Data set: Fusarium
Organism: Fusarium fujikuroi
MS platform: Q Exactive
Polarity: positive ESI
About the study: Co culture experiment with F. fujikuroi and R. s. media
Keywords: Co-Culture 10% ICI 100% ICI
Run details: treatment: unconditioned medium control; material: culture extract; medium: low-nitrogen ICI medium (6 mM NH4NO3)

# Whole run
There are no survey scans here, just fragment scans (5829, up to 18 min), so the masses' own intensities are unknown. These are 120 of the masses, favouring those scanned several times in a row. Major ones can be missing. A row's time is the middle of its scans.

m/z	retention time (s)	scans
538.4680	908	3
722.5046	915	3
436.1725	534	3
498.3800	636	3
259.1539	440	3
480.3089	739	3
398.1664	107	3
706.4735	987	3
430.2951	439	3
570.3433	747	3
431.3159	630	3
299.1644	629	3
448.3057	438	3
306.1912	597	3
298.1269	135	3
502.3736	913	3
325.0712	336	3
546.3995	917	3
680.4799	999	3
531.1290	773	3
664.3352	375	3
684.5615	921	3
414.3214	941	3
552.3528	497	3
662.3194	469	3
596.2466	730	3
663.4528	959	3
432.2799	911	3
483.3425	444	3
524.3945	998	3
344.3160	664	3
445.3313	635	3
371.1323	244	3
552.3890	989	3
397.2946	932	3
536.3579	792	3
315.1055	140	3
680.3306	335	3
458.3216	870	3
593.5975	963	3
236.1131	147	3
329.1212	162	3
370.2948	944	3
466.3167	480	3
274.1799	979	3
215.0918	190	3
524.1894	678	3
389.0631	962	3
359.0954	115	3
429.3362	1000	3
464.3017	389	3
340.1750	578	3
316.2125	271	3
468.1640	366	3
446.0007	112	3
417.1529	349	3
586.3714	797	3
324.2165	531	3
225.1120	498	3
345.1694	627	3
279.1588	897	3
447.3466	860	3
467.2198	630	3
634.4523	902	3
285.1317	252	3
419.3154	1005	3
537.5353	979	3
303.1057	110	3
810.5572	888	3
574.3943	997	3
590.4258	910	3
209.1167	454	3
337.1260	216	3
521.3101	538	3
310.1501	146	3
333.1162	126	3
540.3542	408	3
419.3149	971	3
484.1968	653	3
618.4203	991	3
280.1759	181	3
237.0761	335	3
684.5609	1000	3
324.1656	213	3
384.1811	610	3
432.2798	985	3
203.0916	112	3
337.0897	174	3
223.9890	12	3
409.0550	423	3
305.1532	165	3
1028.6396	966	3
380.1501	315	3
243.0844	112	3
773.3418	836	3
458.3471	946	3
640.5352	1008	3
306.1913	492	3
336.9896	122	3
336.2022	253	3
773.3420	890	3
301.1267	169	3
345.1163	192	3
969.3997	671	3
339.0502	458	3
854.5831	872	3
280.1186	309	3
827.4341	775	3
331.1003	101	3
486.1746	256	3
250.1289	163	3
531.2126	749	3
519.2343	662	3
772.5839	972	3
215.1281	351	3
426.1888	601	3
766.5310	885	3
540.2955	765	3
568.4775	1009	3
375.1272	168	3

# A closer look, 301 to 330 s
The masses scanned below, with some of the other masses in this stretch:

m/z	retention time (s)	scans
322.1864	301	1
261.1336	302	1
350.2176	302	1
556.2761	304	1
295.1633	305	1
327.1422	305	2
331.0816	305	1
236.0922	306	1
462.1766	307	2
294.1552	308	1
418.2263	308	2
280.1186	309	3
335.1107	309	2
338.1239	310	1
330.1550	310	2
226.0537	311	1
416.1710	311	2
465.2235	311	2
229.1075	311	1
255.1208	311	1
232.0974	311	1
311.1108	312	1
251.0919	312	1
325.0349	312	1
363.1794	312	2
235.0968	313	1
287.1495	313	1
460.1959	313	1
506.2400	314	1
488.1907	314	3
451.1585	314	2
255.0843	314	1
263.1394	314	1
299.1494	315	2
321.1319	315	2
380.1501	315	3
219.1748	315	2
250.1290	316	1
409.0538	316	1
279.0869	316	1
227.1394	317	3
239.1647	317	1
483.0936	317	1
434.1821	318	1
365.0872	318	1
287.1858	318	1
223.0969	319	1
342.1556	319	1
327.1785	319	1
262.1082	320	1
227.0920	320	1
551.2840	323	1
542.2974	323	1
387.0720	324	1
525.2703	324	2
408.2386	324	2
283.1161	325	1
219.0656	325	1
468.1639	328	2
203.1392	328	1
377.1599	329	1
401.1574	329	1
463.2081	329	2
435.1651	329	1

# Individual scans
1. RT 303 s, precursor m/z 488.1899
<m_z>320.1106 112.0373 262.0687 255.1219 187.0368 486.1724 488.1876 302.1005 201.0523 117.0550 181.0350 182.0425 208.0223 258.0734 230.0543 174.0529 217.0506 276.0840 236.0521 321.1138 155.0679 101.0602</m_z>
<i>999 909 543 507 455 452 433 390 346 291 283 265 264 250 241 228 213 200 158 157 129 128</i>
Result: Ion formula probably C23H31NNaO9+. Estimated probability 0.54.
Annotated peaks:
101.0602: C5H9O2+
112.0373: C3H7NNaO2+
117.0550: C5H9O3+
155.0679: C6H12NaO3+
174.0529: C8H9NNaO2+
181.0350: C5H9O7+
182.0425: C6H9NNaO4+
187.0368: C9H8NaO3+
201.0523: C10H10NaO3+
208.0223: C7H7NNaO5+
217.0506: C12H9O4+
255.1219: C11H20NaO5+
258.0734: C12H13NNaO4+
262.0687: C11H13NNaO5+
276.0840: C12H15NNaO5+
302.1005: C14H17NNaO5+
320.1106: C14H19NNaO6+
488.1876: C23H31NNaO9+ precursor

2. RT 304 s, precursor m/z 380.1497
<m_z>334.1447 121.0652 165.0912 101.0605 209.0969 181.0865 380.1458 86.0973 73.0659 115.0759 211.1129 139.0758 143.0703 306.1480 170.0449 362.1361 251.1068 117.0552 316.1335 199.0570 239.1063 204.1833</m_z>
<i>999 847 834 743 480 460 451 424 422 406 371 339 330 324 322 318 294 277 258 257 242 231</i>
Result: Ion formula probably C22H22NO5+. This scan alone may not settle the call. Estimated probability 0.80.
Annotated peaks:
73.0659: C4H9O+
86.0973: C5H12N+
101.0605: C5H9O2+
115.0759: C6H11O2+
117.0552: C5H9O3+
121.0652: C8H9O+
139.0758: C8H11O2+
143.0703: C7H11O3+
165.0912: C10H13O2+
170.0449: C7H8NO4+
181.0865: C10H13O3+
209.0969: C15H13O+
211.1129: C15H15O+
239.1063: C16H15O2+
251.1068: C17H15O2+
316.1335: C21H18NO2+
334.1447: C21H20NO3+

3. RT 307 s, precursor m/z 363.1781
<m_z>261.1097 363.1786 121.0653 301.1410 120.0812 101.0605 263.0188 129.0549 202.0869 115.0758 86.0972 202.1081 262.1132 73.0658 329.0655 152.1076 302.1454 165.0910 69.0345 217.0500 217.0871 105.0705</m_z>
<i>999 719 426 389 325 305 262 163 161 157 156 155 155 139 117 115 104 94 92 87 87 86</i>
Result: Fragments with one fitting formula: 152.1076 C9H14NO+, 129.0549 C6H9O3+, 121.0653 C8H9O+, 120.0812 C8H10N+, 115.0758 C6H11O2+, 105.0705 C8H9+, 101.0605 C5H9O2+, 86.0972 C5H12N+, 73.0658 C4H9O+, 69.0345 C4H5O+.

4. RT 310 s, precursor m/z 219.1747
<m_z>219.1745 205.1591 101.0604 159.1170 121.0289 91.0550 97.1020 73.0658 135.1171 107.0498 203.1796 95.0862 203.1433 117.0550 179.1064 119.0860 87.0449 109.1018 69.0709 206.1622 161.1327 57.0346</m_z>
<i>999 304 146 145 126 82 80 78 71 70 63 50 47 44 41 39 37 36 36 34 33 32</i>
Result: Ion formula C15H23O+; adduct and structure open. Estimated probability 1.00.
Chance of each structure for C15H24O2 [M+H-H2O]+:
2,6-di-tert-butyl-4-methoxyphenol, COc1cc(C(C)(C)C)c(O)c(C(C)(C)C)c1 0.12
3,5-Di-tert-butyl-4-hydroxybenzyl alcohol, CC(C)(C)c1cc(CO)cc(C(C)(C)C)c1O 0.10
other 0.78
Annotated peaks:
57.0346: C3H5O+
69.0709: C5H9+
73.0658: C4H9O+
91.0550: C7H7+
95.0862: C7H11+
97.1020: C7H13+
107.0498: C7H7O+
109.1018: C8H13+
119.0860: C9H11+
135.1171: C10H15+
159.1170: C12H15+
161.1327: C12H17+
203.1433: C14H19O+
205.1591: C14H21O+
219.1745: C15H23O+ precursor

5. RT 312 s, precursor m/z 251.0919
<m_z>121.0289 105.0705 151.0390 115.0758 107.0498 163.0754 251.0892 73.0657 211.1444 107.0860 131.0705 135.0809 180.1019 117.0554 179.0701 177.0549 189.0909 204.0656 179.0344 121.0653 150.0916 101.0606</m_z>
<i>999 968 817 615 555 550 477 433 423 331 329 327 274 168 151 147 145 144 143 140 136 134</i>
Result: Best formula C13H14O5 as [M+H]+; not identified further.
Annotated peaks:
73.0657: C4H9O+
101.0606: C5H9O2+
105.0705: C8H9+
107.0498: C7H7O+
107.0860: C8H11+
115.0758: C6H11O2+
117.0554: C5H9O3+
121.0289: C7H5O2+
121.0653: C8H9O+
131.0705: C6H11O3+
135.0809: C9H11O+
151.0390: C8H7O3+
163.0754: C10H11O2+
177.0549: C10H9O3+
179.0344: C9H7O4+
179.0701: C10H11O3+
189.0909: C12H13O2+

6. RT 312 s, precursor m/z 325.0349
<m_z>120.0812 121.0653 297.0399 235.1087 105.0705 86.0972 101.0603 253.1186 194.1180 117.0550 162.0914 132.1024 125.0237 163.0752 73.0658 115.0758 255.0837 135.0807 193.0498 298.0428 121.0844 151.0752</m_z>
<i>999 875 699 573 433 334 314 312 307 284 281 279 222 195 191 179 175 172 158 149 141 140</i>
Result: Fragments with one fitting formula: 125.0237 C6H5O3+, 121.0653 C8H9O+, 120.0812 C8H10N+, 117.0550 C5H9O3+, 115.0758 C6H11O2+, 105.0705 C8H9+, 101.0603 C5H9O2+, 86.0972 C5H12N+, 73.0658 C4H9O+.

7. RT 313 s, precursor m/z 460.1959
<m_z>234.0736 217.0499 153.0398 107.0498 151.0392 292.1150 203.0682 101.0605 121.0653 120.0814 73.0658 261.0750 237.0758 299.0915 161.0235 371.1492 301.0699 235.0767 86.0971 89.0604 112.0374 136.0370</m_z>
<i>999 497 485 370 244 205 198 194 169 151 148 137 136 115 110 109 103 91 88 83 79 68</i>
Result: Fragments with one fitting formula: 121.0653 C8H9O+, 120.0814 C8H10N+, 107.0498 C7H7O+, 101.0605 C5H9O2+, 89.0604 C4H9O2+, 86.0971 C5H12N+, 73.0658 C4H9O+.

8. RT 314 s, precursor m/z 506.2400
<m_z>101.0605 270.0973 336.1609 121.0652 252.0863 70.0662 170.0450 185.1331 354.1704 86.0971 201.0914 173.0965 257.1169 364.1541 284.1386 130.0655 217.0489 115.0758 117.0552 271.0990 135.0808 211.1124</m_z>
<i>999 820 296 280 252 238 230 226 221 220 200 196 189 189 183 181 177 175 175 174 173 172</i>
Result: Fragments with one fitting formula: 135.0808 C9H11O+, 130.0655 C9H8N+, 121.0652 C8H9O+, 117.0552 C5H9O3+, 115.0758 C6H11O2+, 101.0605 C5H9O2+, 86.0971 C5H12N+.

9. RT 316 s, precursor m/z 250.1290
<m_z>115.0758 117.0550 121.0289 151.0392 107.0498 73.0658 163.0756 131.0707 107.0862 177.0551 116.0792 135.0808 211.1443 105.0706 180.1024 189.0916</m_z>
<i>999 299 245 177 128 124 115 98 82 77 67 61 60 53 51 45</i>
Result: Likely formula C10H16O6 ([M+NH4]+, ion C10H20NO6+). Estimated probability 0.77.
Annotated peaks:
73.0658: C4H9O+
105.0706: C8H9+
107.0498: C7H7O+
107.0862: C8H11+
115.0758: C6H11O2+
117.0550: C5H9O3+
121.0289: C7H5O2+
131.0707: C6H11O3+
135.0808: C9H11O+
151.0392: C8H7O3+

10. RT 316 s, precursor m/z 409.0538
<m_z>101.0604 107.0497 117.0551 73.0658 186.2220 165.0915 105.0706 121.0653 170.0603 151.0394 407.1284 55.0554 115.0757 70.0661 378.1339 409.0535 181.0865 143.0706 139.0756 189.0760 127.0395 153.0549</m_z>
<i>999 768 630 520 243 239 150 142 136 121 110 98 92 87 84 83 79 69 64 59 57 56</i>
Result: Ranked ion formulas (unconfirmed): C13H17N2O11S+, score 0.34; C21H13O9+, score 0.12. Fragments with one fitting formula: 127.0395 C6H7O3+, 121.0653 C8H9O+, 117.0551 C5H9O3+, 115.0757 C6H11O2+, 107.0497 C7H7O+, 105.0706 C8H9+, 101.0604 C5H9O2+, 73.0658 C4H9O+, 70.0661 C4H8N+.

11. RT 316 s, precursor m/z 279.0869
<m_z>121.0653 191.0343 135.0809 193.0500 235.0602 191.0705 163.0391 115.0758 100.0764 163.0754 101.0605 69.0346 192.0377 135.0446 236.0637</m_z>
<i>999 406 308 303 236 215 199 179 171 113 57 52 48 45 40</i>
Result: Best formula C14H14O6 as [M+H]+; not identified further.
Annotated peaks:
69.0346: C4H5O+
101.0605: C5H9O2+
115.0758: C6H11O2+
121.0653: C8H9O+
135.0446: C8H7O2+
135.0809: C9H11O+
163.0391: C9H7O3+
163.0754: C10H11O2+
191.0343: C10H7O4+
191.0705: C11H11O3+
193.0500: C10H9O4+
235.0602: C12H11O5+

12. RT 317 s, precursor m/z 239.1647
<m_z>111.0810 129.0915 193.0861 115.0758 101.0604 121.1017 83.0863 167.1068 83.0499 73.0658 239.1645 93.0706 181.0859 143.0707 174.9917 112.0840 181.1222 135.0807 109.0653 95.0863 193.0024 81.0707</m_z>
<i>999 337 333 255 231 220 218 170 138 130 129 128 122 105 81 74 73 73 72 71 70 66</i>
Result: Ion formula probably C14H23O3+. Estimated probability 0.84.
Chance of each structure for C14H22O3 [M+H]+:
cyclohexanecarbonyl cyclohexanecarboxylate, O=C(OC(=O)C1CCCCC1)C1CCCCC1 0.10
other 0.90
Annotated peaks:
73.0658: C4H9O+
81.0707: C6H9+
83.0499: C5H7O+
83.0863: C6H11+
93.0706: C7H9+
95.0863: C7H11+
101.0604: C5H9O2+
109.0653: C7H9O+
111.0810: C7H11O+
115.0758: C6H11O2+
121.1017: C9H13+
129.0915: C7H13O2+
135.0807: C9H11O+
143.0707: C7H11O3+
167.1068: C10H15O2+
181.0859: C10H13O3+
181.1222: C11H17O2+
239.1645: C14H23O3+ precursor

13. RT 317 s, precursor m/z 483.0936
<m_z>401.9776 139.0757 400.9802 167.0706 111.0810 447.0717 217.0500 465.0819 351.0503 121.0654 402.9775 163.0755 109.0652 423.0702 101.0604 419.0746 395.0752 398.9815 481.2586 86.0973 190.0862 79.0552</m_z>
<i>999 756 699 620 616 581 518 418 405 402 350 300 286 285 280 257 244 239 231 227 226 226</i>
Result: Fragments with one fitting formula: 121.0654 C8H9O+, 111.0810 C7H11O+, 109.0652 C7H9O+, 101.0604 C5H9O2+, 86.0973 C5H12N+, 79.0552 C6H7+.

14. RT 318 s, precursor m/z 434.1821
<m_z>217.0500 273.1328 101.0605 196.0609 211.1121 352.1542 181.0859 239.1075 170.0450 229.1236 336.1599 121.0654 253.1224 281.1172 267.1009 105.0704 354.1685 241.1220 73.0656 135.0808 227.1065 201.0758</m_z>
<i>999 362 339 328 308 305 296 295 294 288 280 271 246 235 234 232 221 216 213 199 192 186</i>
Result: Ranked ion formulas (unconfirmed): C22H28NO8+, score 0.24. Fragments with one fitting formula: 135.0808 C9H11O+, 121.0654 C8H9O+, 105.0704 C8H9+, 101.0605 C5H9O2+, 73.0656 C4H9O+.

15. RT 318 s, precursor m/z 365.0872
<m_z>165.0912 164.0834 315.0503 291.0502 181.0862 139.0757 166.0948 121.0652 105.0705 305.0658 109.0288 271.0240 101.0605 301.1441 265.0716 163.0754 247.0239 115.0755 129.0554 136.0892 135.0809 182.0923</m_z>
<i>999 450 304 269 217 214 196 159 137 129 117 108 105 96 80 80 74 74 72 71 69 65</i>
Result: Ion formula probably C17H17O9+. This ion alone may not settle the call. Estimated probability 0.55.
Annotated peaks:
101.0605: C5H9O2+
105.0705: C8H9+
109.0288: C6H5O2+
115.0755: C6H11O2+
121.0652: C8H9O+
129.0554: C6H9O3+
135.0809: C9H11O+
139.0757: C8H11O2+
163.0754: C10H11O2+
164.0834: C10H12O2+•
165.0912: C10H13O2+
181.0862: C10H13O3+
247.0239: C12H7O6+
265.0716: C13H13O6+
291.0502: C14H11O7+
305.0658: C15H13O7+
315.0503: C16H11O7+

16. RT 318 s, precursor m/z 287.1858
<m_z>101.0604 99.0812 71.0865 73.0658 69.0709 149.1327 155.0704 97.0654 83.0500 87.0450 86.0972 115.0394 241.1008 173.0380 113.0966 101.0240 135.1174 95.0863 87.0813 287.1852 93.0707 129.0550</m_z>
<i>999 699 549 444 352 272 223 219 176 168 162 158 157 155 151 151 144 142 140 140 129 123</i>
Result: Fragments with one fitting formula: 149.1327 C11H17+, 135.1174 C10H15+, 129.0550 C6H9O3+, 115.0394 C5H7O3+, 113.0966 C7H13O+, 101.0604 C5H9O2+, 101.0240 C4H5O3+, 99.0812 C6H11O+, 97.0654 C6H9O+, 95.0863 C7H11+, 93.0707 C7H9+, 87.0813 C5H11O+, 87.0450 C4H7O2+, 86.0972 C5H12N+, 83.0500 C5H7O+, 73.0658 C4H9O+, 71.0865 C5H11+.

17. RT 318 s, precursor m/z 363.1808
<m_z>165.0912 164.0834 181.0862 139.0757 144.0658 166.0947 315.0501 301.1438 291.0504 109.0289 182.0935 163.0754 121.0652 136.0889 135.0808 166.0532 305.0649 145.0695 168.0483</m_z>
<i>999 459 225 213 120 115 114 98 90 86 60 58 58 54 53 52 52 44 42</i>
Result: Ion formula probably C20H27O6+. This scan alone may not settle the call. Estimated probability 0.64.
Annotated peaks:
109.0289: C6H5O2+
121.0652: C8H9O+
135.0808: C9H11O+
139.0757: C8H11O2+
163.0754: C10H11O2+
164.0834: C10H12O2+•
165.0912: C10H13O2+
181.0862: C10H13O3+
301.1438: C18H21O4+

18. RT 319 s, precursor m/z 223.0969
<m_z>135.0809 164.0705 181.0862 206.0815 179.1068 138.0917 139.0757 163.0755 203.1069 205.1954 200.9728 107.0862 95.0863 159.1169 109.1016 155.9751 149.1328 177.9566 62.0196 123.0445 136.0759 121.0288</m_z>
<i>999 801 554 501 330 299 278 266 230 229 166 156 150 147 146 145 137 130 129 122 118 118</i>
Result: Likely formula C12H14O4 ([M+H]+, ion C12H15O4+). Estimated probability 0.79.
Annotated peaks:
95.0863: C7H11+
107.0862: C8H11+
109.1016: C8H13+
121.0288: C7H5O2+
123.0445: C7H7O2+
135.0809: C9H11O+
139.0757: C8H11O2+
163.0755: C10H11O2+
179.1068: C11H15O2+
181.0862: C10H13O3+

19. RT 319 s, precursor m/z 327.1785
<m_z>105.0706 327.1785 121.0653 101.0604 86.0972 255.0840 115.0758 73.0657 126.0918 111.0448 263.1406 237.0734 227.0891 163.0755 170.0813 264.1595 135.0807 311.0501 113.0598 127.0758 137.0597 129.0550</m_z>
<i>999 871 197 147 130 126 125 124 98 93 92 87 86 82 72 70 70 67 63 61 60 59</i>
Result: Fragments with one fitting formula: 129.0550 C6H9O3+, 127.0758 C7H11O2+, 126.0918 C7H12NO+, 121.0653 C8H9O+, 115.0758 C6H11O2+, 111.0448 C6H7O2+, 105.0706 C8H9+, 101.0604 C5H9O2+, 86.0972 C5H12N+, 73.0657 C4H9O+.

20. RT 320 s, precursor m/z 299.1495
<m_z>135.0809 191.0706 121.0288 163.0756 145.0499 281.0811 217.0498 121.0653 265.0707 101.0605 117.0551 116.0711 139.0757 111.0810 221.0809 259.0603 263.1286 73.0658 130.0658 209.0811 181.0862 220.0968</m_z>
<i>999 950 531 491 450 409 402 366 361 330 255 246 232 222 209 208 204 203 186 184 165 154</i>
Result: Precursor loses 2 H2O to 263.1286. Fragments with one fitting formula: 135.0809 C9H11O+, 130.0658 C9H8N+, 121.0653 C8H9O+, 117.0551 C5H9O3+, 116.0711 C5H10NO2+, 111.0810 C7H11O+, 101.0605 C5H9O2+, 73.0658 C4H9O+.

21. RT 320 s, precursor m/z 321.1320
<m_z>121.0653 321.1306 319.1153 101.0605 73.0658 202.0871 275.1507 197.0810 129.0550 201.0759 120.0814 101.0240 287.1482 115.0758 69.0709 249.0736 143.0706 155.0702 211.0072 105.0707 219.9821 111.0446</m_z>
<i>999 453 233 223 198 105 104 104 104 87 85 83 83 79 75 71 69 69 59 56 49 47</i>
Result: Fragments with one fitting formula: 143.0706 C7H11O3+, 129.0550 C6H9O3+, 121.0653 C8H9O+, 120.0814 C8H10N+, 115.0758 C6H11O2+, 105.0707 C8H9+, 101.0605 C5H9O2+, 101.0240 C4H5O3+, 73.0658 C4H9O+, 69.0709 C5H9+.

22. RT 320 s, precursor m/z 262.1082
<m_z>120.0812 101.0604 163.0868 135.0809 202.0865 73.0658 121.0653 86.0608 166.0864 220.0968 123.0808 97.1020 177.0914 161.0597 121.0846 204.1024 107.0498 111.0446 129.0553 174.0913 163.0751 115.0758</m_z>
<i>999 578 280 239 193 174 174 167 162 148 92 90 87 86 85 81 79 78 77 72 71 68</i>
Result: Ranked ion formulas (unconfirmed): C14H16NO4+, score 0.88. If C14H16NO4+: peaks explained: 220.0968 C12H14NO3+, 204.1024 C12H14NO2+, 202.0865 C12H12NO2+, 177.0914 C11H13O2+, 174.0913 C11H12NO+, 166.0864 C9H12NO2+, 163.0751 C10H11O2+, 161.0597 C10H9O2+, 135.0809 C9H11O+, 129.0553 C6H9O3+, 123.0808 C8H11O+, 121.0653 C8H9O+, 120.0812 C8H10N+, 115.0758 C6H11O2+, 111.0446 C6H7O2+, 107.0498 C7H7O+, 101.0604 C5H9O2+, 86.0608 C4H8NO+, 73.0658 C4H9O+.

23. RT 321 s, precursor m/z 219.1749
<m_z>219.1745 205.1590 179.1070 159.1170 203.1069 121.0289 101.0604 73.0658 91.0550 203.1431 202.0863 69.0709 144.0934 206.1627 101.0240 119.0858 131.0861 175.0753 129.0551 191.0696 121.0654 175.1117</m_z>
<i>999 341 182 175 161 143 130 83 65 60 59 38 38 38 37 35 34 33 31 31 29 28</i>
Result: Ion formula probably C15H23O+. Estimated probability 0.83.
Annotated peaks:
69.0709: C5H9+
73.0658: C4H9O+
91.0550: C7H7+
119.0858: C9H11+
121.0654: C8H9O+
131.0861: C10H11+
144.0934: C11H12+•
159.1170: C12H15+
175.1117: C12H15O+
203.1431: C14H19O+
205.1590: C14H21O+
219.1745: C15H23O+ precursor

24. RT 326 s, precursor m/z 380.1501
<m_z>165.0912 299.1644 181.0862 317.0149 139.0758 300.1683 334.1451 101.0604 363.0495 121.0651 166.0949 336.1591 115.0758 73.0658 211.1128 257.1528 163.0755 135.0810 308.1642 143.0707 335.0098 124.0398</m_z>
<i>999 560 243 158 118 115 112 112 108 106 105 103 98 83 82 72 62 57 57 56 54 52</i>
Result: Precursor loses CH2O2 to 334.1451. Fragments with one fitting formula: 143.0707 C7H11O3+, 135.0810 C9H11O+, 124.0398 C6H6NO2+, 121.0651 C8H9O+, 115.0758 C6H11O2+, 101.0604 C5H9O2+, 73.0658 C4H9O+.

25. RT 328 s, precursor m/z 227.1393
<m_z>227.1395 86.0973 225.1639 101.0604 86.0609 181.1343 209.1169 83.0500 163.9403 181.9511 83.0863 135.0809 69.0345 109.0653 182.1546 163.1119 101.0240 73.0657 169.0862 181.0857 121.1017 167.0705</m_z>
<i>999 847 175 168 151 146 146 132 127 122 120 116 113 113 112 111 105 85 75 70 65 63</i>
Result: Ion formula probably C11H19N2O3+. Estimated probability 0.60.
Annotated peaks:
69.0345: C4H5O+
73.0657: C4H9O+
83.0500: C5H7O+
83.0863: C6H11+
86.0609: C4H8NO+
86.0973: C5H12N+
101.0240: C4H5O3+
101.0604: C5H9O2+
109.0653: C7H9O+
121.1017: C9H13+
135.0809: C9H11O+
167.0705: C9H11O3+
169.0862: C9H13O3+
181.0857: C10H13O3+
181.1343: C10H17N2O+
227.1395: C11H19N2O3+ precursor

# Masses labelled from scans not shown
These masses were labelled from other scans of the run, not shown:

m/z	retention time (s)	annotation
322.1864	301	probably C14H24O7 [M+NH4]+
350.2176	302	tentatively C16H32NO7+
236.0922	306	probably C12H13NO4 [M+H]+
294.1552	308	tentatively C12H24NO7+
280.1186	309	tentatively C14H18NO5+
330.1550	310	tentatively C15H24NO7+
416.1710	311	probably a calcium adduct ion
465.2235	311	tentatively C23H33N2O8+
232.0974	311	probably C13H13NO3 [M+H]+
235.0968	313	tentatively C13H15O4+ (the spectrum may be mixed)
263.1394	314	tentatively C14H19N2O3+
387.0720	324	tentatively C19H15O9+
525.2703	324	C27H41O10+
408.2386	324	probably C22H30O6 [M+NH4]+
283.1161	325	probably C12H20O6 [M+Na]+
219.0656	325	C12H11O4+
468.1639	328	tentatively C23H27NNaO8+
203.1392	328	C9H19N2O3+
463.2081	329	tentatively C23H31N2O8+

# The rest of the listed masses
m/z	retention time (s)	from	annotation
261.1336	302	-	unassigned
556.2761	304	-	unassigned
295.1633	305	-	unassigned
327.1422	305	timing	probably [M+Na]+ of the molecule that gives 322.1864 (C14H24O7)
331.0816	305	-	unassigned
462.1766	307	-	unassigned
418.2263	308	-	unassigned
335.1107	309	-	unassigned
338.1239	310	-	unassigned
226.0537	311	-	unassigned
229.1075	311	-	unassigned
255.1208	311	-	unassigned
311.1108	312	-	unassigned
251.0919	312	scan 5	probably C13H14O5 [M+H]+
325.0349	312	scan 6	unassigned
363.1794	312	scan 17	tentatively C20H27O6+
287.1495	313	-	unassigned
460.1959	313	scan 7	unassigned
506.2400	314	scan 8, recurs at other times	unassigned (perhaps background, or a peak's tail)
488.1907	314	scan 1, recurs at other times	tentatively C23H31NNaO9+ (perhaps background, or a peak's tail)
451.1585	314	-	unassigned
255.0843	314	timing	probably [M+Na]+ of the molecule that gives 250.1290 (C10H16O6)
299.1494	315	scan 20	unassigned
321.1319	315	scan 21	unassigned
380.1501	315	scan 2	tentatively C22H22NO5+
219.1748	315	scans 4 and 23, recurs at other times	C15H23O+ (perhaps background, or a peak's tail)
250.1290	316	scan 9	probably C10H16O6 [M+NH4]+
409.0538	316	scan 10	unassigned
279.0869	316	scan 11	probably C14H14O6 [M+H]+
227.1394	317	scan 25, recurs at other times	tentatively C11H19N2O3+ (perhaps background, or a peak's tail)
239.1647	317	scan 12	tentatively C14H23O3+
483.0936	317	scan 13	unassigned
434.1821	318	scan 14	unassigned
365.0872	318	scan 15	tentatively C17H17O9+
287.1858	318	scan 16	unassigned
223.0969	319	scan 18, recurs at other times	probably C12H14O4 [M+H]+ (perhaps background, or a peak's tail)
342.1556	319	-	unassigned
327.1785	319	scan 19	unassigned
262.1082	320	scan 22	unassigned
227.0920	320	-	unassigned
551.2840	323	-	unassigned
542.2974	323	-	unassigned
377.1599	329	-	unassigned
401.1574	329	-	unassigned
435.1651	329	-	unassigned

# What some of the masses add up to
- At 301 s, 2 masses probably come from one molecule, C14H24O7: 322.1864 [M+NH4]+ and 327.1422 [M+Na]+.
- At 316 s, 2 masses probably come from one molecule, C10H16O6: 250.1290 [M+NH4]+ and 255.0843 [M+Na]+.